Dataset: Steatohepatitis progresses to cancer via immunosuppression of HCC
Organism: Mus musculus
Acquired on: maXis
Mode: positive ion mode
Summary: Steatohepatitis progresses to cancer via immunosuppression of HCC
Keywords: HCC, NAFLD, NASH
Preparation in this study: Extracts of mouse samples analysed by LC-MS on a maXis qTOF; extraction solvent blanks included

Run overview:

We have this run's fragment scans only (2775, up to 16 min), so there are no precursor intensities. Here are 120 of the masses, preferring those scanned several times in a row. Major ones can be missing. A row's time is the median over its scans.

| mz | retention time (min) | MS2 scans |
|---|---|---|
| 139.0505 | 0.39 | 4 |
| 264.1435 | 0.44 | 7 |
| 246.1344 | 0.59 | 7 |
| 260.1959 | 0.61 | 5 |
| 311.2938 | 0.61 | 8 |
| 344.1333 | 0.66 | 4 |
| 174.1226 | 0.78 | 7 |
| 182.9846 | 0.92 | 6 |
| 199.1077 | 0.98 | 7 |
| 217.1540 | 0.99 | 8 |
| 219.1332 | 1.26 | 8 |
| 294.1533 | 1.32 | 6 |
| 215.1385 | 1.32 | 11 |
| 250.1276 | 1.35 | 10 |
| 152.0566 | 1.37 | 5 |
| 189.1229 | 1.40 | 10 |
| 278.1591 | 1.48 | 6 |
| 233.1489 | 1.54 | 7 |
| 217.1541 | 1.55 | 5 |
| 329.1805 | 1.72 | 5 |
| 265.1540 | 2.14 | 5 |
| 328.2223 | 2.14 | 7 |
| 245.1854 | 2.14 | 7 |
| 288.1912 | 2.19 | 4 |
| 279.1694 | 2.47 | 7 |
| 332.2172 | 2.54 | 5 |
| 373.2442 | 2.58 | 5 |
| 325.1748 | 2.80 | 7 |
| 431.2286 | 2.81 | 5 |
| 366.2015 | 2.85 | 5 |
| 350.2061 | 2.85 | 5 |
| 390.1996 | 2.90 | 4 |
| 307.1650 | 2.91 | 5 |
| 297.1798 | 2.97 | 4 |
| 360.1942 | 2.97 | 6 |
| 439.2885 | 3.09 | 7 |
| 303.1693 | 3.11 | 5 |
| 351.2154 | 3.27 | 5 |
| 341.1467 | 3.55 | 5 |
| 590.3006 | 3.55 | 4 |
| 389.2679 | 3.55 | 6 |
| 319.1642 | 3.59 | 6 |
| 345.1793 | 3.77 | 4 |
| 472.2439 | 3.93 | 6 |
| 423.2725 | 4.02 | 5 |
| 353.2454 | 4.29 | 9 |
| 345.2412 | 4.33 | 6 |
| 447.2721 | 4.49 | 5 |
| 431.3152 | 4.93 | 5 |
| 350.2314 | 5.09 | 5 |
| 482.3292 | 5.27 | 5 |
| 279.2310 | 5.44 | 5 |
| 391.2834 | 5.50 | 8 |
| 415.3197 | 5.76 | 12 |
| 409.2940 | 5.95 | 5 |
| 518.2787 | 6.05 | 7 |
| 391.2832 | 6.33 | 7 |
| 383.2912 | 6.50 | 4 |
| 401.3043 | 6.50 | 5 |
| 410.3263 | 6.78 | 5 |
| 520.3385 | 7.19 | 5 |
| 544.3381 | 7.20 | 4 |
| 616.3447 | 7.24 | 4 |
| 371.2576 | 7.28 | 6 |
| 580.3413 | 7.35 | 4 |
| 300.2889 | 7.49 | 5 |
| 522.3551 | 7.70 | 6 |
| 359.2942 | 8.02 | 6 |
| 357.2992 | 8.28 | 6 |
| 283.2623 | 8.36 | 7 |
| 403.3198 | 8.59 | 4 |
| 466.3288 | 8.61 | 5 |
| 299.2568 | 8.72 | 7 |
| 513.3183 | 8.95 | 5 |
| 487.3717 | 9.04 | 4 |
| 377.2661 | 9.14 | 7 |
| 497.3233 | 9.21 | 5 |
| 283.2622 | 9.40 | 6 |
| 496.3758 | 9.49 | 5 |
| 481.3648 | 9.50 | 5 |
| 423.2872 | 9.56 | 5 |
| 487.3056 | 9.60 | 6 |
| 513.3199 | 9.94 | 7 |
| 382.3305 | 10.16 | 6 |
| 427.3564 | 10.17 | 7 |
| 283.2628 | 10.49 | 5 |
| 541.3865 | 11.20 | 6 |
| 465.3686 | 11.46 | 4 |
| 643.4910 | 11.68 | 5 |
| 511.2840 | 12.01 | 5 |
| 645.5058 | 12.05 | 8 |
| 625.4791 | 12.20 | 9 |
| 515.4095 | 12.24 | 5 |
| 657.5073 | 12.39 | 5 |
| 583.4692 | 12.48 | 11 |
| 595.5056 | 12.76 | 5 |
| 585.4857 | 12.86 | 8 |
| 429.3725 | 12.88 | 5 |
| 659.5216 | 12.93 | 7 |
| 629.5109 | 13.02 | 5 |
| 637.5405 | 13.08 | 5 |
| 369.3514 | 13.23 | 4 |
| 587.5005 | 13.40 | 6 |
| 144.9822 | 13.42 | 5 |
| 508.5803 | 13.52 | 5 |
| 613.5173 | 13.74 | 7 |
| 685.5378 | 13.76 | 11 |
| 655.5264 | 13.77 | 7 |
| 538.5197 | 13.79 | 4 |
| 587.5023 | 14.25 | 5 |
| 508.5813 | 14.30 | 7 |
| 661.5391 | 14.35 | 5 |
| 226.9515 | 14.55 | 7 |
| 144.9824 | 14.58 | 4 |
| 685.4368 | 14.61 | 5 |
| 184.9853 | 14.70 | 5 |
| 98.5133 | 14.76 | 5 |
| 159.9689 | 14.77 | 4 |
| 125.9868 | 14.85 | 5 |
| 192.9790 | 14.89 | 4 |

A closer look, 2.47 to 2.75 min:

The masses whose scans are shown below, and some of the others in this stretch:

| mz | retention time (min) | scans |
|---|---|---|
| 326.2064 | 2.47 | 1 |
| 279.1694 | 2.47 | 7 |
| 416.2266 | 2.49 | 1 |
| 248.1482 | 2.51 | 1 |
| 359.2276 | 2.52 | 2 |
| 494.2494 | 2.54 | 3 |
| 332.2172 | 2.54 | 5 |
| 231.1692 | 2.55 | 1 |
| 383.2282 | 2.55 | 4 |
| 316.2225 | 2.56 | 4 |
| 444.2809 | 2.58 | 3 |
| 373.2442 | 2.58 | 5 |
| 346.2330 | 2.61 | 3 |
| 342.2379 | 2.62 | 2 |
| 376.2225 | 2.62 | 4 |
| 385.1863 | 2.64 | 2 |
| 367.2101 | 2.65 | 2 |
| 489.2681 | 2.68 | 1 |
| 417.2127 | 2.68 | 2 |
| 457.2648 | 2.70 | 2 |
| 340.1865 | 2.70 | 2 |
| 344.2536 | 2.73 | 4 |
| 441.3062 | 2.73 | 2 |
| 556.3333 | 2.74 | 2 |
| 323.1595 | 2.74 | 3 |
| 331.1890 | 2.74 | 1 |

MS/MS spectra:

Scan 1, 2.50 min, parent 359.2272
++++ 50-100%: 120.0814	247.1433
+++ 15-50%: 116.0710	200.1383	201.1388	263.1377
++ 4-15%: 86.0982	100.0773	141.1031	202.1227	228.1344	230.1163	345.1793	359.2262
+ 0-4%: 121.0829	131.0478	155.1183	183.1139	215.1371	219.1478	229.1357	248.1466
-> Fragments: 247.1433 C14H19N2O2+, 201.1388 C13H17N2+, 120.0814 C8H10N+, 116.0710 C5H10NO2+. Ion formula probably C16H31N4O5+.

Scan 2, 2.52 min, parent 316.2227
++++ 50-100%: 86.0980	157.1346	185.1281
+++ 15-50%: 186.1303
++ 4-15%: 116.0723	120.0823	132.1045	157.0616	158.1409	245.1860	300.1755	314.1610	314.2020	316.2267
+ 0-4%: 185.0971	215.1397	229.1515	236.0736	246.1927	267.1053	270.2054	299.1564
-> C15H30N3O4+; most likely C15H29N3O4 as [M+H]+. No structure assigned. A better scan would help confirm this.
Candidates for C15H29N3O4 [M+H]+, with the chance of each: Leu-Ala-Leu, CC(C)CC(N)C(=O)NC(C)C(=O)NC(CC(C)C)C(=O)O: 0.11; Ala-Ile-Ile, CCC(C)C(NC(=O)C(NC(=O)C(C)N)C(C)CC)C(=O)O: 0.05; Ala-Leu-Leu, CC(C)CC(NC(=O)C(CC(C)C)NC(=O)C(C)N)C(=O)O: 0.04; Ala-Ile-Leu, CCC(C)C(NC(=O)C(C)N)C(=O)NC(CC(C)C)C(=O)O: 0.03; Ala-Leu-Ile, CCC(C)C(NC(=O)C(CC(C)C)NC(=O)C(C)N)C(=O)O: 0.03; something else: 0.74

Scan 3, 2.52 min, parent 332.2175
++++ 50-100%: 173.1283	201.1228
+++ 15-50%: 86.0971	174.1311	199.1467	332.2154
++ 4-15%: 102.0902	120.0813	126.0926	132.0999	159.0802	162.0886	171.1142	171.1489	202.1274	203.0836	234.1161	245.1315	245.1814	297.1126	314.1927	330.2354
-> C15H30N3O5+; most likely C15H29N3O5 as [M+H]+. No structure assigned. A better scan would help confirm this.

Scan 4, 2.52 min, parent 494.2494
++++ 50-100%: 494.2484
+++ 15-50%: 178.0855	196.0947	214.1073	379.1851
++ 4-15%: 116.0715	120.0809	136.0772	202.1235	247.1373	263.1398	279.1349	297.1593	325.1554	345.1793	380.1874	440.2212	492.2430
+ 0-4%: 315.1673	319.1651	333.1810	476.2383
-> Precursor loses H2O to 476.2383. By mass alone: 120.0809 C8H10N+, 116.0715 C5H10NO2+. No formula scored well. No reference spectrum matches.

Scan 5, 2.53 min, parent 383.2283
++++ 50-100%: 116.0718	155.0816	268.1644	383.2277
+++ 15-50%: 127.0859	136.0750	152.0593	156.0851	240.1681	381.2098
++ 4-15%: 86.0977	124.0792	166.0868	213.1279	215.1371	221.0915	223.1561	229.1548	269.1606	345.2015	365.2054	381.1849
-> C18H31N4O5+; most likely C18H30N4O5 as [M+H]+. No structure assigned.
Candidates for C18H30N4O5 [M+H]+, with the chance of each: CCC(C)C(NC(=O)C1CCCN1C(=O)CN)C(=O)N1CCCC1C(=O)O: 0.14; CC(C)CC(NC(=O)C1CCCN1C(=O)CN)C(=O)N1CCCC1C(=O)O (in silico): 0.03; something else: 0.83

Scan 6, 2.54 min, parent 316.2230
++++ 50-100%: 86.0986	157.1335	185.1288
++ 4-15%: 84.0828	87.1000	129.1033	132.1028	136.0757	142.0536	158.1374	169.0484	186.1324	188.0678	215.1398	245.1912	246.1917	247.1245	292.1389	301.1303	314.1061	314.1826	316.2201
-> C15H30N3O4+; most likely C15H29N3O4 as [M+H]+. No structure assigned. A better scan would help confirm this.
Candidates for C15H29N3O4 [M+H]+, with the chance of each: Leu-Ala-Leu, CC(C)CC(N)C(=O)NC(C)C(=O)NC(CC(C)C)C(=O)O: 0.11; Ala-Ile-Ile, CCC(C)C(NC(=O)C(NC(=O)C(C)N)C(C)CC)C(=O)O: 0.05; Ala-Leu-Leu, CC(C)CC(NC(=O)C(CC(C)C)NC(=O)C(C)N)C(=O)O: 0.04; Ala-Ile-Leu, CCC(C)C(NC(=O)C(C)N)C(=O)NC(CC(C)C)C(=O)O: 0.03; Ala-Leu-Ile, CCC(C)C(NC(=O)C(CC(C)C)NC(=O)C(C)N)C(=O)O: 0.03; something else: 0.74

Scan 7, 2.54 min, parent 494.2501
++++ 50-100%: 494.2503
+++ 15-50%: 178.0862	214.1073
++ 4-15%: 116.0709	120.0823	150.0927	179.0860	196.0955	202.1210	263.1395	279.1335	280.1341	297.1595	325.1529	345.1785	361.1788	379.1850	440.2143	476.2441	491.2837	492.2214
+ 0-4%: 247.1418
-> By mass alone: 116.0709 C5H10NO2+. No formula scored well. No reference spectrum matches.

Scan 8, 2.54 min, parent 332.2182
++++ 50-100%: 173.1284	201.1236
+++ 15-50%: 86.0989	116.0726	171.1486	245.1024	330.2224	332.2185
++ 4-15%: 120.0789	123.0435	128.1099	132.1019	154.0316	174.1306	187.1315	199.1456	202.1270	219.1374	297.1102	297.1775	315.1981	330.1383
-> C15H30N3O5+; most likely C15H29N3O5 as [M+H]+. No structure assigned. A better scan would help confirm this.

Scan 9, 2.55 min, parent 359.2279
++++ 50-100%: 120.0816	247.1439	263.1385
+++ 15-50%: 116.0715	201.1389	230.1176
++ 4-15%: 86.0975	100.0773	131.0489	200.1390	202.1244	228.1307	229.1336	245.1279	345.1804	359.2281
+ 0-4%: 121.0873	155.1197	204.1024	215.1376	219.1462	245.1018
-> Assigned product ions: 247.1439 C14H19N2O2+, 120.0816 C8H10N+. Ion formula probably C16H31N4O5+.

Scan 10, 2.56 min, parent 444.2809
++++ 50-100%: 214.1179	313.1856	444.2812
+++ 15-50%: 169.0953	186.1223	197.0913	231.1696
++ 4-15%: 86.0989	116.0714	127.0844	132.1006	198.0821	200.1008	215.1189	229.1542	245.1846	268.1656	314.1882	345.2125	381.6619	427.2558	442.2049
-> Fragment formulas: 427.2558 C20H35N4O6+, 313.1856 C14H25N4O4+, 268.1656 C13H22N3O3+, 231.1696 C11H23N2O3+, 214.1179 C9H16N3O3+, 197.0913 C9H13N2O3+. C20H38N5O6+; most likely C20H37N5O6 as [M+H]+. No structure assigned.

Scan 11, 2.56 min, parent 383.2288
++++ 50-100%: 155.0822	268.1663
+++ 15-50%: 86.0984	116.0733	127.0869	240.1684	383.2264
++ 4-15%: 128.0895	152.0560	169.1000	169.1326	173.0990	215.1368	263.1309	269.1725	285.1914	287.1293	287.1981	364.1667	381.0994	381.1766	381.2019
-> Assigned ions: 287.1981 C14H27N2O4+, 285.1914 C13H25N4O3+, 268.1663 C13H22N3O3+, 155.0822 C7H11N2O2+, 152.0560 C4H10NO5+, 127.0869 C6H11N2O+. C18H31N4O5+; most likely C18H30N4O5 as [M+H]+. No structure assigned.
Candidates for C18H30N4O5 [M+H]+, with the chance of each: CCC(C)C(NC(=O)C1CCCN1C(=O)CN)C(=O)N1CCCC1C(=O)O: 0.19; CC(C)CC(NC(=O)C1CCCN1C(=O)CN)C(=O)N1CCCC1C(=O)O (in silico): 0.04; CC=C(NC(=O)C(C)N)C(=O)NC(CC(C)C)C(=O)N1CCCC1C(=O)O (in silico): 0.03; something else: 0.74

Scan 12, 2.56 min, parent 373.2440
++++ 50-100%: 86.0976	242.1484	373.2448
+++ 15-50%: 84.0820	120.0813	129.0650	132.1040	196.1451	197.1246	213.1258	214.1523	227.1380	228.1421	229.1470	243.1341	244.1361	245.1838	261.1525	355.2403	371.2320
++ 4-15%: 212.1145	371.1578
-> Ion formula probably C17H33N4O5+. A better scan would help confirm this.

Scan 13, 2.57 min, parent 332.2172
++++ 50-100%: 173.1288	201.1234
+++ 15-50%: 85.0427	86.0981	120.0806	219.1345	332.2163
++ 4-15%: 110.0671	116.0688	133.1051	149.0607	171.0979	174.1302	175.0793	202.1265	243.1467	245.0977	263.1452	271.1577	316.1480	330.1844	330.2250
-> Peaks explained: 201.1234 C9H17N2O3+, 173.1288 C8H17N2O2+. Ion formula probably C15H30N3O5+.
Candidates for C15H29N3O5 [M+H]+, with the chance of each: Ser-Leu-Leu, CC(C)CC(NC(=O)C(CC(C)C)NC(=O)C(N)CO)C(=O)O: 0.19; Ser-Ile-Ile, CCC(C)C(NC(=O)C(NC(=O)C(N)CO)C(C)CC)C(=O)O: 0.08; Thr-Val-Leu, CC(C)CC(NC(=O)C(NC(=O)C(N)C(C)O)C(C)C)C(=O)O: 0.08; Thr-Val-Ile, CCC(C)C(NC(=O)C(NC(=O)C(N)C(C)O)C(C)C)C(=O)O: 0.05; Ser-Leu-Ile, CCC(C)C(NC(=O)C(CC(C)C)NC(=O)C(N)CO)C(=O)O: 0.05; something else: 0.55

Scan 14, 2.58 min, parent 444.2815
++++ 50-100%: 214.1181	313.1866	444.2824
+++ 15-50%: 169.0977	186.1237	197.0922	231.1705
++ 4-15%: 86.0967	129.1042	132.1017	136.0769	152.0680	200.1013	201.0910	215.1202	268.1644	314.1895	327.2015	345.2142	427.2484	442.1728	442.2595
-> C20H38N5O6+; most likely C20H37N5O6 as [M+H]+. No structure assigned.

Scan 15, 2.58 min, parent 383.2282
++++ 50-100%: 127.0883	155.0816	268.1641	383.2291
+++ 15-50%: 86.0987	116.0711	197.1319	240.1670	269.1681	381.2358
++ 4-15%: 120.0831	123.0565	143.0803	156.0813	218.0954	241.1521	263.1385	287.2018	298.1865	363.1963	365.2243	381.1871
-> Assigned ions: 155.0816 C7H11N2O2+, 116.0711 C5H10NO2+. C18H31N4O5+; most likely C18H30N4O5 as [M+H]+. No structure assigned.

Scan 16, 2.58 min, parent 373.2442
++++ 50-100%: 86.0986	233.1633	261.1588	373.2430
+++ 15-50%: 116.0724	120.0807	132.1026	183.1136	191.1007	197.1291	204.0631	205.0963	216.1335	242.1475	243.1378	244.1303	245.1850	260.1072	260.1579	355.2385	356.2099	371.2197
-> Ion formula probably C17H33N4O5+. A better scan would help confirm this.
Candidates for C17H32N4O5 [M+H]+, with the chance of each: Leu-Gln-Leu, CC(C)CC(N)C(=O)NC(CCC(N)=O)C(=O)NC(CC(C)C)C(=O)O: 0.05; Ile-Gln-Ile, CCC(C)C(N)C(=O)NC(CCC(N)=O)C(=O)NC(C(=O)O)C(C)CC: 0.05; Gln-Ile-Leu, CCC(C)C(NC(=O)C(N)CCC(N)=O)C(=O)NC(CC(C)C)C(=O)O: 0.04; Leu-Gln-Ile, CCC(C)C(NC(=O)C(CCC(N)=O)NC(=O)C(N)CC(C)C)C(=O)O: 0.04; Ile-Gln-Leu, CCC(C)C(N)C(=O)NC(CCC(N)=O)C(=O)NC(CC(C)C)C(=O)O: 0.04; something else: 0.78

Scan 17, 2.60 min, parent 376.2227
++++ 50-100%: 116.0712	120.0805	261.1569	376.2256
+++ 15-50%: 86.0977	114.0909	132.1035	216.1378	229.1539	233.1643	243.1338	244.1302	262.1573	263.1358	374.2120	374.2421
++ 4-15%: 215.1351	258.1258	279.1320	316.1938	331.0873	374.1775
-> Fragments: 244.1302 C10H18N3O4+, 233.1643 C14H21N2O+, 120.0805 C8H10N+, 116.0712 C5H10NO2+. C20H30N3O4+; most likely C20H29N3O4 as [M+H]+. No structure assigned.
Candidates for C20H29N3O4 [M+H]+, with the chance of each: Leu-Phe-Pro, CC(C)CC(N)C(=O)NC(Cc1ccccc1)C(=O)N1CCCC1C(=O)O: 0.20; Ile-Phe-Pro, CCC(C)C(N)C(=O)NC(Cc1ccccc1)C(=O)N1CCCC1C(=O)O: 0.17; Phe-Leu-Pro, CC(C)CC(NC(=O)C(N)Cc1ccccc1)C(=O)N1CCCC1C(=O)O: 0.09; Phe-Ile-Pro, CCC(C)C(NC(=O)C(N)Cc1ccccc1)C(=O)N1CCCC1C(=O)O: 0.08; something else: 0.46

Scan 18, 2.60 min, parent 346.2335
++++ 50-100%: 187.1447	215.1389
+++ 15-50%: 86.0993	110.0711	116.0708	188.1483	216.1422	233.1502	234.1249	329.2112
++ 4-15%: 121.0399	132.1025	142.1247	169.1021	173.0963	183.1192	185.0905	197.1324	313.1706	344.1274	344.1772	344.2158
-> Peaks explained: 233.1502 C10H21N2O4+, 215.1389 C10H19N2O3+, 187.1447 C9H19N2O2+. Ion formula probably C16H32N3O5+.
Candidates for C16H31N3O5 [M+H]+, with the chance of each: Thr-Leu-Ile, CCC(C)C(NC(=O)C(CC(C)C)NC(=O)C(N)C(C)O)C(=O)O: 0.14; Ile-Thr-Leu, CCC(C)C(N)C(=O)NC(C(=O)NC(CC(C)C)C(=O)O)C(C)O: 0.08; Thr-Ile-Leu, CCC(C)C(NC(=O)C(N)C(C)O)C(=O)NC(CC(C)C)C(=O)O: 0.07; Leu-Thr-Leu, CC(C)CC(N)C(=O)NC(C(=O)NC(CC(C)C)C(=O)O)C(C)O: 0.07; Thr-Ile-Ile, CCC(C)C(NC(=O)C(NC(=O)C(N)C(C)O)C(C)CC)C(=O)O: 0.07; something else: 0.57

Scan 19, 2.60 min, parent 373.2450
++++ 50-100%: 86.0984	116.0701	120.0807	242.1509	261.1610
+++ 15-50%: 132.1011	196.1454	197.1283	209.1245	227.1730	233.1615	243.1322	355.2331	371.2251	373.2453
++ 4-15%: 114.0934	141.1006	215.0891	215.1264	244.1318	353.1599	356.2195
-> Precursor loses NH3 to 356.2195. Ion formula probably C17H33N4O5+. A better scan would help confirm this.
Candidates for C17H32N4O5 [M+H]+, with the chance of each: Leu-Gln-Leu, CC(C)CC(N)C(=O)NC(CCC(N)=O)C(=O)NC(CC(C)C)C(=O)O: 0.05; Ile-Gln-Ile, CCC(C)C(N)C(=O)NC(CCC(N)=O)C(=O)NC(C(=O)O)C(C)CC: 0.05; Gln-Ile-Leu, CCC(C)C(NC(=O)C(N)CCC(N)=O)C(=O)NC(CC(C)C)C(=O)O: 0.04; Leu-Gln-Ile, CCC(C)C(NC(=O)C(CCC(N)=O)NC(=O)C(N)CC(C)C)C(=O)O: 0.04; Ile-Gln-Leu, CCC(C)C(N)C(=O)NC(CCC(N)=O)C(=O)NC(CC(C)C)C(=O)O: 0.04; something else: 0.78

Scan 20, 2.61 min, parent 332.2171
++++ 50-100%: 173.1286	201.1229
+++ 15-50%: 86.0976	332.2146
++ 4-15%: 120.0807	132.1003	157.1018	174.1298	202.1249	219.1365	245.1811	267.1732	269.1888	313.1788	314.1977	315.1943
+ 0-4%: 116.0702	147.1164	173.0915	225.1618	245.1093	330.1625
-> C15H30N3O5+; most likely C15H29N3O5 as [M+H]+. No structure assigned. Class: Carboxylic acids and derivatives.
Candidates for C15H29N3O5 [M+H]+, with the chance of each: Ser-Leu-Leu, CC(C)CC(NC(=O)C(CC(C)C)NC(=O)C(N)CO)C(=O)O: 0.23; Ser-Leu-Ile, CCC(C)C(NC(=O)C(CC(C)C)NC(=O)C(N)CO)C(=O)O: 0.09; Ser-Ile-Leu, CCC(C)C(NC(=O)C(N)CO)C(=O)NC(CC(C)C)C(=O)O: 0.07; Ser-Ile-Ile, CCC(C)C(NC(=O)C(NC(=O)C(N)CO)C(C)CC)C(=O)O: 0.05; something else: 0.56

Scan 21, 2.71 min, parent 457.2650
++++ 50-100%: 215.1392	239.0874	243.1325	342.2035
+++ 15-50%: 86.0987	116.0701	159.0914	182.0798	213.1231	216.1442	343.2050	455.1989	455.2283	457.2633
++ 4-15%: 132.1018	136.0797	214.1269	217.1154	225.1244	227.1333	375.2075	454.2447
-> C21H37N4O7+; most likely C21H36N4O7 as [M+H]+. No structure assigned. Class: Carboxylic acids and derivatives.
Candidates for C21H36N4O7 [M+H]+, with the chance of each: CC(C)CC(NC(=O)C(N)CCC(=O)O)C(=O)NC(C(=O)N1CCCC1C(=O)O)C(C)C (in silico): 0.07; CCC(C)C(NC(=O)C(N)CCC(=O)O)C(=O)NC(C(=O)N1CCCC1C(=O)O)C(C)C (in silico): 0.06; something else: 0.87

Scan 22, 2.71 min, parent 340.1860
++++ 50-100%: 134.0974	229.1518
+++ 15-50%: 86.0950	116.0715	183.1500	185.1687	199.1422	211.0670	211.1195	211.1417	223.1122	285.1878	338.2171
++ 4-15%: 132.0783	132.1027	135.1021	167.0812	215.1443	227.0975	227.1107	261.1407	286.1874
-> By mass alone: 134.0974 C9H12N+, 132.1027 C6H14NO2+, 116.0715 C5H10NO2+. No formula scored well. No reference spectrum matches.

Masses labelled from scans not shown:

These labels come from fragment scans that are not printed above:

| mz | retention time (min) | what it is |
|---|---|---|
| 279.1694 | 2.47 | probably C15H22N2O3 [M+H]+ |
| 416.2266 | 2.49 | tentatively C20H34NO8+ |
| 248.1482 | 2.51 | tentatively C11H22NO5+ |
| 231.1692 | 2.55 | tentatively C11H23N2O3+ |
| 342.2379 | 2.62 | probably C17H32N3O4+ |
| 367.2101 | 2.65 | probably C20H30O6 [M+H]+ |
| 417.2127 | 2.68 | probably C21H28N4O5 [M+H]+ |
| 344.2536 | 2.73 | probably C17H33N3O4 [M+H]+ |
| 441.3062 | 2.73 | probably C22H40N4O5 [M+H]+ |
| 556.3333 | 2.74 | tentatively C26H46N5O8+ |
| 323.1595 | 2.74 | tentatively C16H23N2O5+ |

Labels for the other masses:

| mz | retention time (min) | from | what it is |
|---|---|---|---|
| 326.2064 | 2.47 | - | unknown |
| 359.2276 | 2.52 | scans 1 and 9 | tentatively C16H31N4O5+ |
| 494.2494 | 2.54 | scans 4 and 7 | unknown |
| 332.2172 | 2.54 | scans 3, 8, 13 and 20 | probably C15H29N3O5 [M+H]+ |
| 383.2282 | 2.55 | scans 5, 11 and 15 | probably C18H30N4O5 [M+H]+ |
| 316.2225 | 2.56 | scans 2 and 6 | probably C15H29N3O4 [M+H]+ |
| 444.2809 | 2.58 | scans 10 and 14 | probably C20H37N5O6 [M+H]+ |
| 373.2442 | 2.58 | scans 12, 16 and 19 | tentatively C17H33N4O5+ |
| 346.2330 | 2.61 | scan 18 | tentatively C16H32N3O5+ |
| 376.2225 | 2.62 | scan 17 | probably C20H29N3O4 [M+H]+ |
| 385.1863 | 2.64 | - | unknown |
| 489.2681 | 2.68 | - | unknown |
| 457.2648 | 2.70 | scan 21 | probably C21H36N4O7 [M+H]+ |
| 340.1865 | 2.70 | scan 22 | unknown |
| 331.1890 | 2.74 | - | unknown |